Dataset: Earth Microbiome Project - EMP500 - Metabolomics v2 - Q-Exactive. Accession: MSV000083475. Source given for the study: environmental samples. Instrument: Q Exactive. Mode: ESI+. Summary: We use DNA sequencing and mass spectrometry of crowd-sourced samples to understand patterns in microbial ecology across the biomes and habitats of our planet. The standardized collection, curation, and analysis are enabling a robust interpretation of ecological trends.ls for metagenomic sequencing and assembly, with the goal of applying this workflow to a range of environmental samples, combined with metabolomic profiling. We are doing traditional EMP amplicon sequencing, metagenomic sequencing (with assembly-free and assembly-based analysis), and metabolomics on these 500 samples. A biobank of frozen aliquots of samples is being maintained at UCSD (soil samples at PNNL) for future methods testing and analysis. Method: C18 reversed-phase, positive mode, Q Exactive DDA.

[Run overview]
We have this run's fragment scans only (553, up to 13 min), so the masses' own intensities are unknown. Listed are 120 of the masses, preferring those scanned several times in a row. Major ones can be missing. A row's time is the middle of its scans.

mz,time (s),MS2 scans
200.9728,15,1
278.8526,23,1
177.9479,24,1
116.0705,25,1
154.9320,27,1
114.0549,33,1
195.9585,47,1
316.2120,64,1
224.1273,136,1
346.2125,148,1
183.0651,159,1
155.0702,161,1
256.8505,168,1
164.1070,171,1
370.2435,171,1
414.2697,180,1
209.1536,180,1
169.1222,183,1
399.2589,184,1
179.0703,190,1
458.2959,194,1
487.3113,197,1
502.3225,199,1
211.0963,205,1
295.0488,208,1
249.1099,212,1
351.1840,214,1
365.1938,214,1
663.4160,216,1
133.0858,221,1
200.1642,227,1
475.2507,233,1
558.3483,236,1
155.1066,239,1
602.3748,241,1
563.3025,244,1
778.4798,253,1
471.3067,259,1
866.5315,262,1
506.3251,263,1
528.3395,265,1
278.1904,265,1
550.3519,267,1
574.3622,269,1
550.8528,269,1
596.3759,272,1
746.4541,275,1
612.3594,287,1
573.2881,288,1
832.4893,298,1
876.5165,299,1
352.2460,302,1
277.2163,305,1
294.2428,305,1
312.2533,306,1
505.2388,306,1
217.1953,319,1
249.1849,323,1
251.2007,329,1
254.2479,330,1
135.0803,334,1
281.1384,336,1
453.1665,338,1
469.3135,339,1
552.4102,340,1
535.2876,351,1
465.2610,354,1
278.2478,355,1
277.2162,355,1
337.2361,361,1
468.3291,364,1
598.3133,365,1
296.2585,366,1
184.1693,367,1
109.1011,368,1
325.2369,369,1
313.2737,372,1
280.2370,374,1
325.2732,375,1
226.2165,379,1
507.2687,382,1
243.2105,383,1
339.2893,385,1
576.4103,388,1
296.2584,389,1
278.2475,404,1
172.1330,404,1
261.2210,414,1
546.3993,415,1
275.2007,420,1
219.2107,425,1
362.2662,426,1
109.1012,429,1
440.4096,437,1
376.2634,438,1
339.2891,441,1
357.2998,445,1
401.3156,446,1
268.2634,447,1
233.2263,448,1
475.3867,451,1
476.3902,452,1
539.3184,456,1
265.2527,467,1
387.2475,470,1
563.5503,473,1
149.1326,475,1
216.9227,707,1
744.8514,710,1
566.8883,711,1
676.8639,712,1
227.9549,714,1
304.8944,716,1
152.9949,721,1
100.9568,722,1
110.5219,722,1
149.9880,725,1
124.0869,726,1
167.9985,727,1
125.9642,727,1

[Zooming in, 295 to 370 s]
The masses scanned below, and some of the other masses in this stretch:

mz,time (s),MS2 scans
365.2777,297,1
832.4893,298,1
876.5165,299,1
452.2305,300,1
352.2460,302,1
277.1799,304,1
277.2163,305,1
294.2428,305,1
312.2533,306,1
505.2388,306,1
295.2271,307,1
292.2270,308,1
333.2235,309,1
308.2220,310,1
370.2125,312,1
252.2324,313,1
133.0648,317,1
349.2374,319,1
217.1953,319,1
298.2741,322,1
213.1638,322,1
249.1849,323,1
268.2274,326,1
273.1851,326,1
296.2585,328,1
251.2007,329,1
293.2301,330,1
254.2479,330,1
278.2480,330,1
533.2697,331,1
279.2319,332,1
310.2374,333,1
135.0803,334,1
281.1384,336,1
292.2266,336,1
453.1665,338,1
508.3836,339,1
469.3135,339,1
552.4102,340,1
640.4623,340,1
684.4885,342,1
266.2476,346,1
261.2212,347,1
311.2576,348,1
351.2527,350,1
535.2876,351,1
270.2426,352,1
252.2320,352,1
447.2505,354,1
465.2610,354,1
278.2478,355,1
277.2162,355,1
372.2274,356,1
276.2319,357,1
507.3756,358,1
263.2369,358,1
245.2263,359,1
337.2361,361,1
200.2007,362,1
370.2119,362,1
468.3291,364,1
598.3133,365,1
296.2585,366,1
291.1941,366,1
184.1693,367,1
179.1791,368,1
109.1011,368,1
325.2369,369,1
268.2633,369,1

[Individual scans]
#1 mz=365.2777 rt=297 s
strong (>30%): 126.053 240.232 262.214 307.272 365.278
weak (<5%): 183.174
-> [M+Na]+ of C19H38N2O3: Lauramidopropyl betaine, CCCCCCCCCCCC(=O)NCCC[N+](C)(C)CC(=O)[O-], or an isomer much like it.
Peak formulas, by exact mass:
365.278 precursor
307.272 C17H36N2NaO+ (C2H2O2 lost)
262.214 C15H29NNaO+ (C4H9NO2 lost)
240.232 C15H30NO+ (C4H8NNaO2 lost)
126.053 C4H9NNaO2+

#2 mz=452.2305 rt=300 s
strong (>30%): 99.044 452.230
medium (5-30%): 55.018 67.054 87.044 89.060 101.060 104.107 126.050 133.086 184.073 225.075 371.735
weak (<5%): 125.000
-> Low-mass fragments fit 133.086 C6H13O3+, 104.107 C5H14NO+, 101.060 C5H9O2+, 99.044 C5H7O2+, 89.060 C4H9O2+, 87.044 C4H7O2+, 67.054 C5H7+. Formula candidates: C20H38NO8S+ 0.10. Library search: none.

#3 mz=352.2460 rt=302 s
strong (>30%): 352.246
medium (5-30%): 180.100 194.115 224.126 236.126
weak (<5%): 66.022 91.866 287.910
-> Likely formula C18H35NO4 ([M+Na]+, ion C18H35NNaO4+).
Peak formulas, by exact mass:
352.246 precursor
236.126 C11H19NNaO3+ (C7H16O lost)
224.126 C10H19NNaO3+ (C8H16O lost)
194.115 C9H17NNaO2+ (C9H18O2 lost)
180.100 C8H15NNaO2+ (C10H20O2 lost)

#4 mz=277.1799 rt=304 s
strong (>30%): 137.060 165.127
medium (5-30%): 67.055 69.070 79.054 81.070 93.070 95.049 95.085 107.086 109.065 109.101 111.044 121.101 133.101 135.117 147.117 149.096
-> Composition C17H25O3+; not identified further.
Peak formulas, by exact mass:
165.127 C11H17O+ (C6H8O2 lost)
149.096 C10H13O+ (C7H12O2 lost)
147.117 C11H15+ (C6H10O3 lost)
137.060 C8H9O2+ (C9H16O lost)
135.117 C10H15+ (C7H10O3 lost)
133.101 C10H13+ (C7H12O3 lost)
121.101 C9H13+ (C8H12O3 lost)
111.044 C6H7O2+ (C11H18O lost)
109.101 C8H13+ (C9H12O3 lost)
109.065 C7H9O+ (C10H16O2 lost)
107.086 C8H11+ (C9H14O3 lost)
95.085 C7H11+ (C10H14O3 lost)
95.049 C6H7O+ (C11H18O2 lost)
93.070 C7H9+ (C10H16O3 lost)
81.070 C6H9+ (C11H16O3 lost)
79.054 C6H7+ (C11H18O3 lost)
69.070 C5H9+
67.055 C5H7+

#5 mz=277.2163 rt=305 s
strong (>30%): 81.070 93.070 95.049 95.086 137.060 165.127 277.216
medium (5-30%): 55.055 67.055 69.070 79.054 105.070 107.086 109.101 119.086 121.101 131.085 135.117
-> Composition C18H29O2+; not identified further. Possibly formed in the source.
Peak formulas, by exact mass:
277.216 precursor
165.127 C11H17O+ (C7H12O lost)
137.060 C8H9O2+ (C10H20 lost)
135.117 C10H15+ (C8H14O2 lost)
131.085 C10H11+ (C8H18O2 lost)
121.101 C9H13+ (C9H16O2 lost)
119.086 C9H11+ (C9H18O2 lost)
109.101 C8H13+ (C10H16O2 lost)
107.086 C8H11+ (C10H18O2 lost)
105.070 C8H9+ (C10H20O2 lost)
95.086 C7H11+ (C11H18O2 lost)
95.049 C6H7O+ (C12H22O lost)
93.070 C7H9+ (C11H20O2 lost)
81.070 C6H9+ (C12H20O2 lost)
79.054 C6H7+ (C12H22O2 lost)
69.070 C5H9+
67.055 C5H7+
55.055 C4H7+

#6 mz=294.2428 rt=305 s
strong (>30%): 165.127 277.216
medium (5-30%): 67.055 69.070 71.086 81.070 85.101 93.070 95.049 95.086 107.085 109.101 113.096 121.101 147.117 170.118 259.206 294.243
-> Composition C18H32NO2+; not identified further.
Peak formulas, by exact mass:
294.243 precursor
277.216 C18H29O2+ (NH3 lost)
259.206 C18H27O+ (H2O + NH3 lost)
170.118 C9H16NO2+ (C9H16 lost)
165.127 C11H17O+ (C7H15NO lost)
147.117 C11H15+ (C7H17NO2 lost)
121.101 C9H13+ (C9H19NO2 lost)
113.096 C7H13O+ (C11H19NO lost)
109.101 C8H13+ (C10H19NO2 lost)
107.085 C8H11+ (C10H21NO2 lost)
95.086 C7H11+ (C11H21NO2 lost)
95.049 C6H7O+ (C12H25NO lost)
93.070 C7H9+
85.101 C6H13+
81.070 C6H9+
71.086 C5H11+
69.070 C5H9+
67.055 C5H7+

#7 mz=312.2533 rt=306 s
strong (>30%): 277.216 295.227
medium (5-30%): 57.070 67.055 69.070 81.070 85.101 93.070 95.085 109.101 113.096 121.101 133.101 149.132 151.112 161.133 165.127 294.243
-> Composition C18H34NO3+; not identified further.
Peak formulas, by exact mass:
295.227 C18H31O3+ (NH3 lost)
294.243 C18H32NO2+ (H2O lost)
277.216 C18H29O2+ (H2O + NH3 lost)
165.127 C11H17O+ (C7H17NO2 lost)
161.133 C12H17+
151.112 C10H15O+ (C8H19NO2 lost)
149.132 C11H17+ (C7H17NO3 lost)
133.101 C10H13+
121.101 C9H13+ (C9H21NO3 lost)
113.096 C7H13O+ (C11H21NO2 lost)
109.101 C8H13+
95.085 C7H11+
93.070 C7H9+
85.101 C6H13+
81.070 C6H9+
69.070 C5H9+
67.055 C5H7+
57.070 C4H9+

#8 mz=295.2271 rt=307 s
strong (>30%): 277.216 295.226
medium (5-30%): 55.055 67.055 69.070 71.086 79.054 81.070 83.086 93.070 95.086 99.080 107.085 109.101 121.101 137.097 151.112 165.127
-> Composition C18H31O3+; not identified further.
Peak formulas, by exact mass:
295.226 precursor
277.216 C18H29O2+ (H2O lost)
165.127 C11H17O+ (C7H14O2 lost)
151.112 C10H15O+ (C8H16O2 lost)
137.097 C9H13O+ (C9H18O2 lost)
121.101 C9H13+ (C9H18O3 lost)
109.101 C8H13+ (C10H18O3 lost)
107.085 C8H11+ (C10H20O3 lost)
99.080 C6H11O+ (C12H20O2 lost)
95.086 C7H11+
93.070 C7H9+
83.086 C6H11+
81.070 C6H9+
79.054 C6H7+
71.086 C5H11+
69.070 C5H9+
67.055 C5H7+
55.055 C4H7+

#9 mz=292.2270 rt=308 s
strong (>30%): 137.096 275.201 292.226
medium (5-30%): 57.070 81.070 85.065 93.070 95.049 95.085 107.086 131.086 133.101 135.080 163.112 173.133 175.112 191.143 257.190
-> Ion formula probably C18H30NO2+.
Peak formulas, by exact mass:
292.226 precursor
275.201 C18H27O2+ (NH3 lost)
257.190 C18H25O+ (H2O + NH3 lost)
191.143 C13H19O+ (C5H11NO lost)
175.112 C12H15O+ (C6H15NO lost)
173.133 C13H17+ (C5H13NO2 lost)
163.112 C11H15O+ (C7H15NO lost)
137.096 C9H13O+ (C9H17NO lost)
135.080 C9H11O+ (C9H19NO lost)
133.101 C10H13+ (C8H17NO2 lost)
131.086 C10H11+ (C8H19NO2 lost)
107.086 C8H11+ (C10H19NO2 lost)
95.085 C7H11+ (C11H19NO2 lost)
95.049 C6H7O+ (C12H23NO lost)
93.070 C7H9+ (C11H21NO2 lost)
85.065 C5H9O+
81.070 C6H9+
57.070 C4H9+

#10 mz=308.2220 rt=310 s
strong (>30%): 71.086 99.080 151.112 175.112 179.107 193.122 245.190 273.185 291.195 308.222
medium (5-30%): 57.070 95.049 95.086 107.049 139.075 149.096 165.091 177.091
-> Composition C18H30NO3+; not identified further.
Peak formulas, by exact mass:
308.222 precursor
291.195 C18H27O3+ (NH3 lost)
273.185 C18H25O2+ (H2O + NH3 lost)
245.190 C17H25O+ (CH5NO2 lost)
193.122 C12H17O2+ (C6H13NO lost)
179.107 C11H15O2+ (C7H15NO lost)
177.091 C11H13O2+ (C7H17NO lost)
175.112 C12H15O+ (C6H15NO2 lost)
165.091 C10H13O2+ (C8H17NO lost)
151.112 C10H15O+ (C8H15NO2 lost)
149.096 C10H13O+ (C8H17NO2 lost)
139.075 C8H11O2+ (C10H19NO lost)
107.049 C7H7O+
99.080 C6H11O+
95.086 C7H11+
95.049 C6H7O+
71.086 C5H11+
57.070 C4H9+

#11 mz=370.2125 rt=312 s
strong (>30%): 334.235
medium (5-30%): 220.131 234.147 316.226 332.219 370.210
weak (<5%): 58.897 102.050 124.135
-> Ion formula probably C18H34ClNNaO3+.
Peak formulas, by exact mass:
370.210 precursor
334.235 C18H33NNaO3+ (HCl lost)
234.147 C12H21NNaO2+ (C6H13ClO lost)
220.131 C11H19NNaO2+ (C7H15ClO lost)

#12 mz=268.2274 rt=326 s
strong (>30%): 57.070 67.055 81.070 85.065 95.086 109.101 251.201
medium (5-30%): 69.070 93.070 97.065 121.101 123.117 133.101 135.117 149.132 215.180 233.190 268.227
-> Composition C16H30NO2+; not identified further.
Peak formulas, by exact mass:
268.227 precursor
251.201 C16H27O2+ (NH3 lost)
233.190 C16H25O+ (H2O + NH3 lost)
215.180 C16H23+ (2 H2O + NH3 lost)
149.132 C11H17+ (C5H13NO2 lost)
135.117 C10H15+ (C6H15NO2 lost)
133.101 C10H13+
123.117 C9H15+ (C7H15NO2 lost)
121.101 C9H13+ (C7H17NO2 lost)
109.101 C8H13+ (C8H17NO2 lost)
97.065 C6H9O+ (C10H21NO lost)
95.086 C7H11+ (C9H19NO2 lost)
93.070 C7H9+ (C9H21NO2 lost)
85.065 C5H9O+ (C11H21NO lost)
81.070 C6H9+ (C10H21NO2 lost)
69.070 C5H9+ (C11H21NO2 lost)
67.055 C5H7+
57.070 C4H9+

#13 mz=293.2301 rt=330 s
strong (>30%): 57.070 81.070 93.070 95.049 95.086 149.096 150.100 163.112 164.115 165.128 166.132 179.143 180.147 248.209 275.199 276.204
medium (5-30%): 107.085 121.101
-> Ion formula probably C18H30NO2+. The selected precursor is its M+1 isotope peak.

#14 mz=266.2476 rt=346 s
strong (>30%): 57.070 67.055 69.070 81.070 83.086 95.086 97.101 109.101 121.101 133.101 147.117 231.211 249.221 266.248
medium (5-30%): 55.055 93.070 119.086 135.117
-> Composition C17H32NO+; not identified further.
Peak formulas, by exact mass:
266.248 precursor
249.221 C17H29O+ (NH3 lost)
231.211 C17H27+ (H2O + NH3 lost)
135.117 C10H15+ (C7H17NO lost)
133.101 C10H13+
121.101 C9H13+ (C8H19NO lost)
119.086 C9H11+
109.101 C8H13+ (C9H19NO lost)
97.101 C7H13+ (C10H19NO lost)
95.086 C7H11+ (C10H21NO lost)
93.070 C7H9+ (C10H23NO lost)
83.086 C6H11+ (C11H21NO lost)
81.070 C6H9+ (C11H23NO lost)
69.070 C5H9+ (C12H23NO lost)
67.055 C5H7+ (C12H25NO lost)
57.070 C4H9+
55.055 C4H7+

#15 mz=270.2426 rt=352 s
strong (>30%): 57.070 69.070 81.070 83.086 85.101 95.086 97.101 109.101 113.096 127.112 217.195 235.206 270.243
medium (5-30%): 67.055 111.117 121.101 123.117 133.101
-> Composition C16H32NO2+; not identified further.
Peak formulas, by exact mass:
270.243 precursor
235.206 C16H27O+ (H2O + NH3 lost)
217.195 C16H25+ (2 H2O + NH3 lost)
133.101 C10H13+
127.112 C8H15O+ (C8H17NO lost)
123.117 C9H15+ (C7H17NO2 lost)
121.101 C9H13+
113.096 C7H13O+ (C9H19NO lost)
111.117 C8H15+ (C8H17NO2 lost)
109.101 C8H13+ (C8H19NO2 lost)
97.101 C7H13+ (C9H19NO2 lost)
95.086 C7H11+ (C9H21NO2 lost)
85.101 C6H13+ (C10H19NO2 lost)
83.086 C6H11+ (C10H21NO2 lost)
81.070 C6H9+ (C10H23NO2 lost)
69.070 C5H9+
67.055 C5H7+
57.070 C4H9+

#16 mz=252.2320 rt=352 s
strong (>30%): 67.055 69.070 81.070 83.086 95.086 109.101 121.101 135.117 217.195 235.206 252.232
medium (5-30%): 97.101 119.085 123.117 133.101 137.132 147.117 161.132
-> Tentatively the lipid FA 16:2 amide (C16H29NO, [M+H]+).
Peak formulas, by exact mass:
252.232 precursor
235.206 C16H27O+ (NH3 lost)
217.195 C16H25+ (H2O + NH3 lost)
137.132 C10H17+ (C6H13NO lost)
135.117 C10H15+ (C6H15NO lost)
133.101 C10H13+
123.117 C9H15+ (C7H15NO lost)
121.101 C9H13+ (C7H17NO lost)
119.085 C9H11+
109.101 C8H13+ (C8H17NO lost)
97.101 C7H13+ (C9H17NO lost)
95.086 C7H11+ (C9H19NO lost)
83.086 C6H11+ (C10H19NO lost)
81.070 C6H9+ (C10H21NO lost)
69.070 C5H9+ (C11H21NO lost)
67.055 C5H7+ (C11H23NO lost)

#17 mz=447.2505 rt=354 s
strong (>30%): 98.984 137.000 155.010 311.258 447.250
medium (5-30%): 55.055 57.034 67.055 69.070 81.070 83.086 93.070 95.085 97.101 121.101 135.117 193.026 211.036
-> Ion formula probably C22H40O7P+. Another ion of the same compound would help confirm this.
Peak formulas, by exact mass:
447.250 precursor
311.258 C19H35O3+ (C3H5O4P lost)
211.036 C6H12O6P+
193.026 C6H10O5P+
155.010 C3H8O5P+
137.000 C3H6O4P+
135.117 C10H15+
121.101 C9H13+
98.984 H4O4P+
97.101 C7H13+
95.085 C7H11+
93.070 C7H9+
83.086 C6H11+
81.070 C6H9+
69.070 C5H9+
67.055 C5H7+
57.034 C3H5O+
55.055 C4H7+

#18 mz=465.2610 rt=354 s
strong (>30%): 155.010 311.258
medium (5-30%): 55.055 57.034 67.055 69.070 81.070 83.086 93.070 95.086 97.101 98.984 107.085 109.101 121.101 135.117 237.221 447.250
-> Ion formula probably C22H42O8P+.
Peak formulas, by exact mass:
447.250 C22H40O7P+ (H2O lost)
311.258 C19H35O3+ (C3H7O5P lost)
237.221 C16H29O+
155.010 C3H8O5P+
135.117 C10H15+
121.101 C9H13+
109.101 C8H13+
107.085 C8H11+
98.984 H4O4P+
97.101 C7H13+
95.086 C7H11+
93.070 C7H9+
83.086 C6H11+
81.070 C6H9+
69.070 C5H9+
67.055 C5H7+
57.034 C3H5O+
55.055 C4H7+

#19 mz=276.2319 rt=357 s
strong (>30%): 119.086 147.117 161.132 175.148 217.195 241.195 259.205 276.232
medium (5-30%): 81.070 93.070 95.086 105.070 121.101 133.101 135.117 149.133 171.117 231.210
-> Composition C18H30NO+; not identified further.
Peak formulas, by exact mass:
276.232 precursor
259.205 C18H27O+ (NH3 lost)
241.195 C18H25+ (H2O + NH3 lost)
231.210 C17H27+ (CH3NO lost)
217.195 C16H25+ (C2H5NO lost)
175.148 C13H19+ (C5H11NO lost)
161.132 C12H17+ (C6H13NO lost)
149.133 C11H17+ (C7H13NO lost)
147.117 C11H15+ (C7H15NO lost)
135.117 C10H15+ (C8H15NO lost)
133.101 C10H13+ (C8H17NO lost)
121.101 C9H13+ (C9H17NO lost)
119.086 C9H11+ (C9H19NO lost)
105.070 C8H9+ (C10H21NO lost)
95.086 C7H11+ (C11H19NO lost)
93.070 C7H9+ (C11H21NO lost)
81.070 C6H9+ (C12H21NO lost)

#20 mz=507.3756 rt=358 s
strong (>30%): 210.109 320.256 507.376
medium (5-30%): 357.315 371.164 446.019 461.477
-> Ion formula probably C27H52N2NaO5+.
Peak formulas, by exact mass:
507.376 precursor
357.315 C25H41O+
320.256 C18H35NNaO2+ (C9H17NO3 lost)
210.109 C9H17NNaO3+

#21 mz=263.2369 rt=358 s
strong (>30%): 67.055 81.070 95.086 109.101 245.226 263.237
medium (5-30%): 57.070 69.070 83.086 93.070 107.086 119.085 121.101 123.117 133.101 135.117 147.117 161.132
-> Composition C18H31O+; not identified further.
Peak formulas, by exact mass:
263.237 precursor
245.226 C18H29+ (H2O lost)
161.132 C12H17+ (C6H14O lost)
147.117 C11H15+ (C7H16O lost)
135.117 C10H15+ (C8H16O lost)
133.101 C10H13+ (C8H18O lost)
123.117 C9H15+ (C9H16O lost)
121.101 C9H13+ (C9H18O lost)
119.085 C9H11+ (C9H20O lost)
109.101 C8H13+ (C10H18O lost)
107.086 C8H11+ (C10H20O lost)
95.086 C7H11+ (C11H20O lost)
93.070 C7H9+ (C11H22O lost)
83.086 C6H11+ (C12H20O lost)
81.070 C6H9+ (C12H22O lost)
69.070 C5H9+ (C13H22O lost)
67.055 C5H7+ (C13H24O lost)
57.070 C4H9+

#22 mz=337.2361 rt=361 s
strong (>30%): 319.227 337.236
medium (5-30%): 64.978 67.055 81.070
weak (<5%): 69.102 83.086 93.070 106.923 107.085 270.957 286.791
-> Composition C20H33O4+; not identified further. A better scan would help confirm this.
Peak formulas, by exact mass:
337.236 precursor
319.227 C20H31O3+ (H2O lost)
107.085 C8H11+
93.070 C7H9+
83.086 C6H11+
81.070 C6H9+
67.055 C5H7+

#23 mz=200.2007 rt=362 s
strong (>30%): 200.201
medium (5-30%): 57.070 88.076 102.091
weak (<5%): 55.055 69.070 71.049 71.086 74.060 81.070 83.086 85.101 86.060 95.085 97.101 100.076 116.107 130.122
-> [M+H]+ of C12H25NO; probably Dodecanamide, CCCCCCCCCCCC(N)=O or a near isomer. Likely class: Fatty Acyls.
Peak formulas, by exact mass:
200.201 precursor
130.122 C7H16NO+ (C5H10 lost)
116.107 C6H14NO+ (C6H12 lost)
102.091 C5H12NO+ (C7H14 lost)
88.076 C4H10NO+ (C8H16 lost)
85.101 C6H13+ (C6H13NO lost)
83.086 C6H11+ (C6H15NO lost)
74.060 C3H8NO+ (C9H18 lost)
71.086 C5H11+ (C7H15NO lost)
69.070 C5H9+ (C7H17NO lost)
57.070 C4H9+ (C8H17NO lost)

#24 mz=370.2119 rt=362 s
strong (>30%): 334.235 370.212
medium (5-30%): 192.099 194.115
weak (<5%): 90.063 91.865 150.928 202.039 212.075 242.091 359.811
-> Ion formula probably C18H34ClNNaO3+.
Peak formulas, by exact mass:
370.212 precursor
334.235 C18H33NNaO3+ (HCl lost)
242.091 C10H18ClNNaO2+ (C8H16O lost)
194.115 C9H17NNaO2+ (C9H17ClO lost)
192.099 C9H15NNaO2+ (C9H19ClO lost)

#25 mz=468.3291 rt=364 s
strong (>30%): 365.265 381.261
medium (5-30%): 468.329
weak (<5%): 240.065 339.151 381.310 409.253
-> Ion formula probably C24H47NNaO6+. A better scan would help confirm this.
Peak formulas, by exact mass:
468.329 precursor
381.261 C20H38NaO5+ (C4H9NO lost)
365.265 C20H38NaO4+ (C4H9NO2 lost)

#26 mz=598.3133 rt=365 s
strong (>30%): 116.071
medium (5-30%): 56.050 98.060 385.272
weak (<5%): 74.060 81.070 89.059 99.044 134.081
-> Formula candidates: C30H49NO9P+ 0.53. Top candidate: [M+H]+ of C30H48NO9P. Assuming C30H49NO9P+: peaks explained: 385.272 C18H42O6P+, 116.071 C5H10NO2+, 98.060 C5H8NO+, 56.050 C3H6N+. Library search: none.

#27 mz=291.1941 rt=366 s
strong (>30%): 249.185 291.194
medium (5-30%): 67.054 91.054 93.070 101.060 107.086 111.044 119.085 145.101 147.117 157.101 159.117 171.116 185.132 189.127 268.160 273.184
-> Low-mass fragments fit 171.116 C13H15+, 157.101 C12H13+, 147.117 C11H15+, 145.101 C11H13+, 119.085 C9H11+, 111.044 C6H7O2+, 107.086 C8H11+, 101.060 C5H9O2+, 93.070 C7H9+, 91.054 C7H7+, 67.054 C5H7+. No formula scored well. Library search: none.

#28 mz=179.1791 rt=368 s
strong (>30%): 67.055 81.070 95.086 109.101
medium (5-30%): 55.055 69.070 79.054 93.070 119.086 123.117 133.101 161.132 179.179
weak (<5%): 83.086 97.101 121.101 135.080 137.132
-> Composition C13H23+; not identified further.
Peak formulas, by exact mass:
179.179 precursor
123.117 C9H15+ (C4H8 lost)
109.101 C8H13+ (C5H10 lost)
97.101 C7H13+ (C6H10 lost)
95.086 C7H11+ (C6H12 lost)
93.070 C7H9+ (C6H14 lost)
83.086 C6H11+ (C7H12 lost)
81.070 C6H9+ (C7H14 lost)
79.054 C6H7+ (C7H16 lost)
69.070 C5H9+ (C8H14 lost)
67.055 C5H7+ (C8H16 lost)
55.055 C4H7+ (C9H16 lost)

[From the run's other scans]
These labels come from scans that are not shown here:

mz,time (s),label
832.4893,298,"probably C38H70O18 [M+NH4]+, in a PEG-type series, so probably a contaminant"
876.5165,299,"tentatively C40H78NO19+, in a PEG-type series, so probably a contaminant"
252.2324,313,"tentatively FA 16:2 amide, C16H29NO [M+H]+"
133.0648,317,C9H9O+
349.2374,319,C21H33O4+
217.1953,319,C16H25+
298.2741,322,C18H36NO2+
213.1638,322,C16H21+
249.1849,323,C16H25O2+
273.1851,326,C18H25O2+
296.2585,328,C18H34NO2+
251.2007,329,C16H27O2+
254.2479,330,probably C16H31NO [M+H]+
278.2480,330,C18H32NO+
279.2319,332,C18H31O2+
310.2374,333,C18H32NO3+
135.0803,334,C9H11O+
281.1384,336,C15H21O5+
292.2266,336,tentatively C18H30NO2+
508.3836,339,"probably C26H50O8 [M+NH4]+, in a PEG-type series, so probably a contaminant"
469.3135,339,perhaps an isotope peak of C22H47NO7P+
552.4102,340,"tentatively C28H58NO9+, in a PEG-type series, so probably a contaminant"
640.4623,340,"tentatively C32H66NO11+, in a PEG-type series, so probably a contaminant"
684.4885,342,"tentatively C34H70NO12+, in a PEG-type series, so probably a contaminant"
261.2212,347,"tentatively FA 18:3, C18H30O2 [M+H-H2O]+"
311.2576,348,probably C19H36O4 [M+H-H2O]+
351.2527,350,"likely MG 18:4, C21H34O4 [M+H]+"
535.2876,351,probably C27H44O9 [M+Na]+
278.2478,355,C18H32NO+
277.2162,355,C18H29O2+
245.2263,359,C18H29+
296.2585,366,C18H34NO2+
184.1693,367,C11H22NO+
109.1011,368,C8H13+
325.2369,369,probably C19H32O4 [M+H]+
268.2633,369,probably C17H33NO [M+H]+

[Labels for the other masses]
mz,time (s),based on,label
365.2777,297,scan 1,"Lauramidopropyl betaine or an isomer, C19H38N2O3 [M+Na]+, usually a lab contaminant"
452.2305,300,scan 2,no label
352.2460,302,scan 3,probably C18H35NO4 [M+Na]+
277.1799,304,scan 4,C17H25O3+
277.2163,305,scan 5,C18H29O2+
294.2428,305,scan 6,C18H32NO2+
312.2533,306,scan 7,C18H34NO3+
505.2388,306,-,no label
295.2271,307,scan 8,C18H31O3+
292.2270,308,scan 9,tentatively C18H30NO2+
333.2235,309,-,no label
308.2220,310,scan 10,C18H30NO3+
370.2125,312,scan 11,tentatively C18H34ClNNaO3+
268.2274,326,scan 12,C16H30NO2+
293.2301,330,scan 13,perhaps an isotope peak of C18H30NO2+
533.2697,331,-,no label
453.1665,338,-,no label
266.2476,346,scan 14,C17H32NO+
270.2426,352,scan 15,C16H32NO2+
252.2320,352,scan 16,"tentatively FA 16:2 amide, C16H29NO [M+H]+"
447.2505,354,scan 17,tentatively C22H40O7P+
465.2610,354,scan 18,tentatively C22H42O8P+
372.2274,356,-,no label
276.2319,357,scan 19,C18H30NO+
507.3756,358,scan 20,tentatively C27H52N2NaO5+
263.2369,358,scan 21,C18H31O+
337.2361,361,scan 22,probably C20H33O4+
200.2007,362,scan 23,"likely Dodecanamide or an isomer, C12H25NO [M+H]+, usually a lab contaminant"
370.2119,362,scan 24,tentatively C18H34ClNNaO3+
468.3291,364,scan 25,tentatively C24H47NNaO6+
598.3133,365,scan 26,no label
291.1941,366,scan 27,no label
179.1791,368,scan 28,C13H23+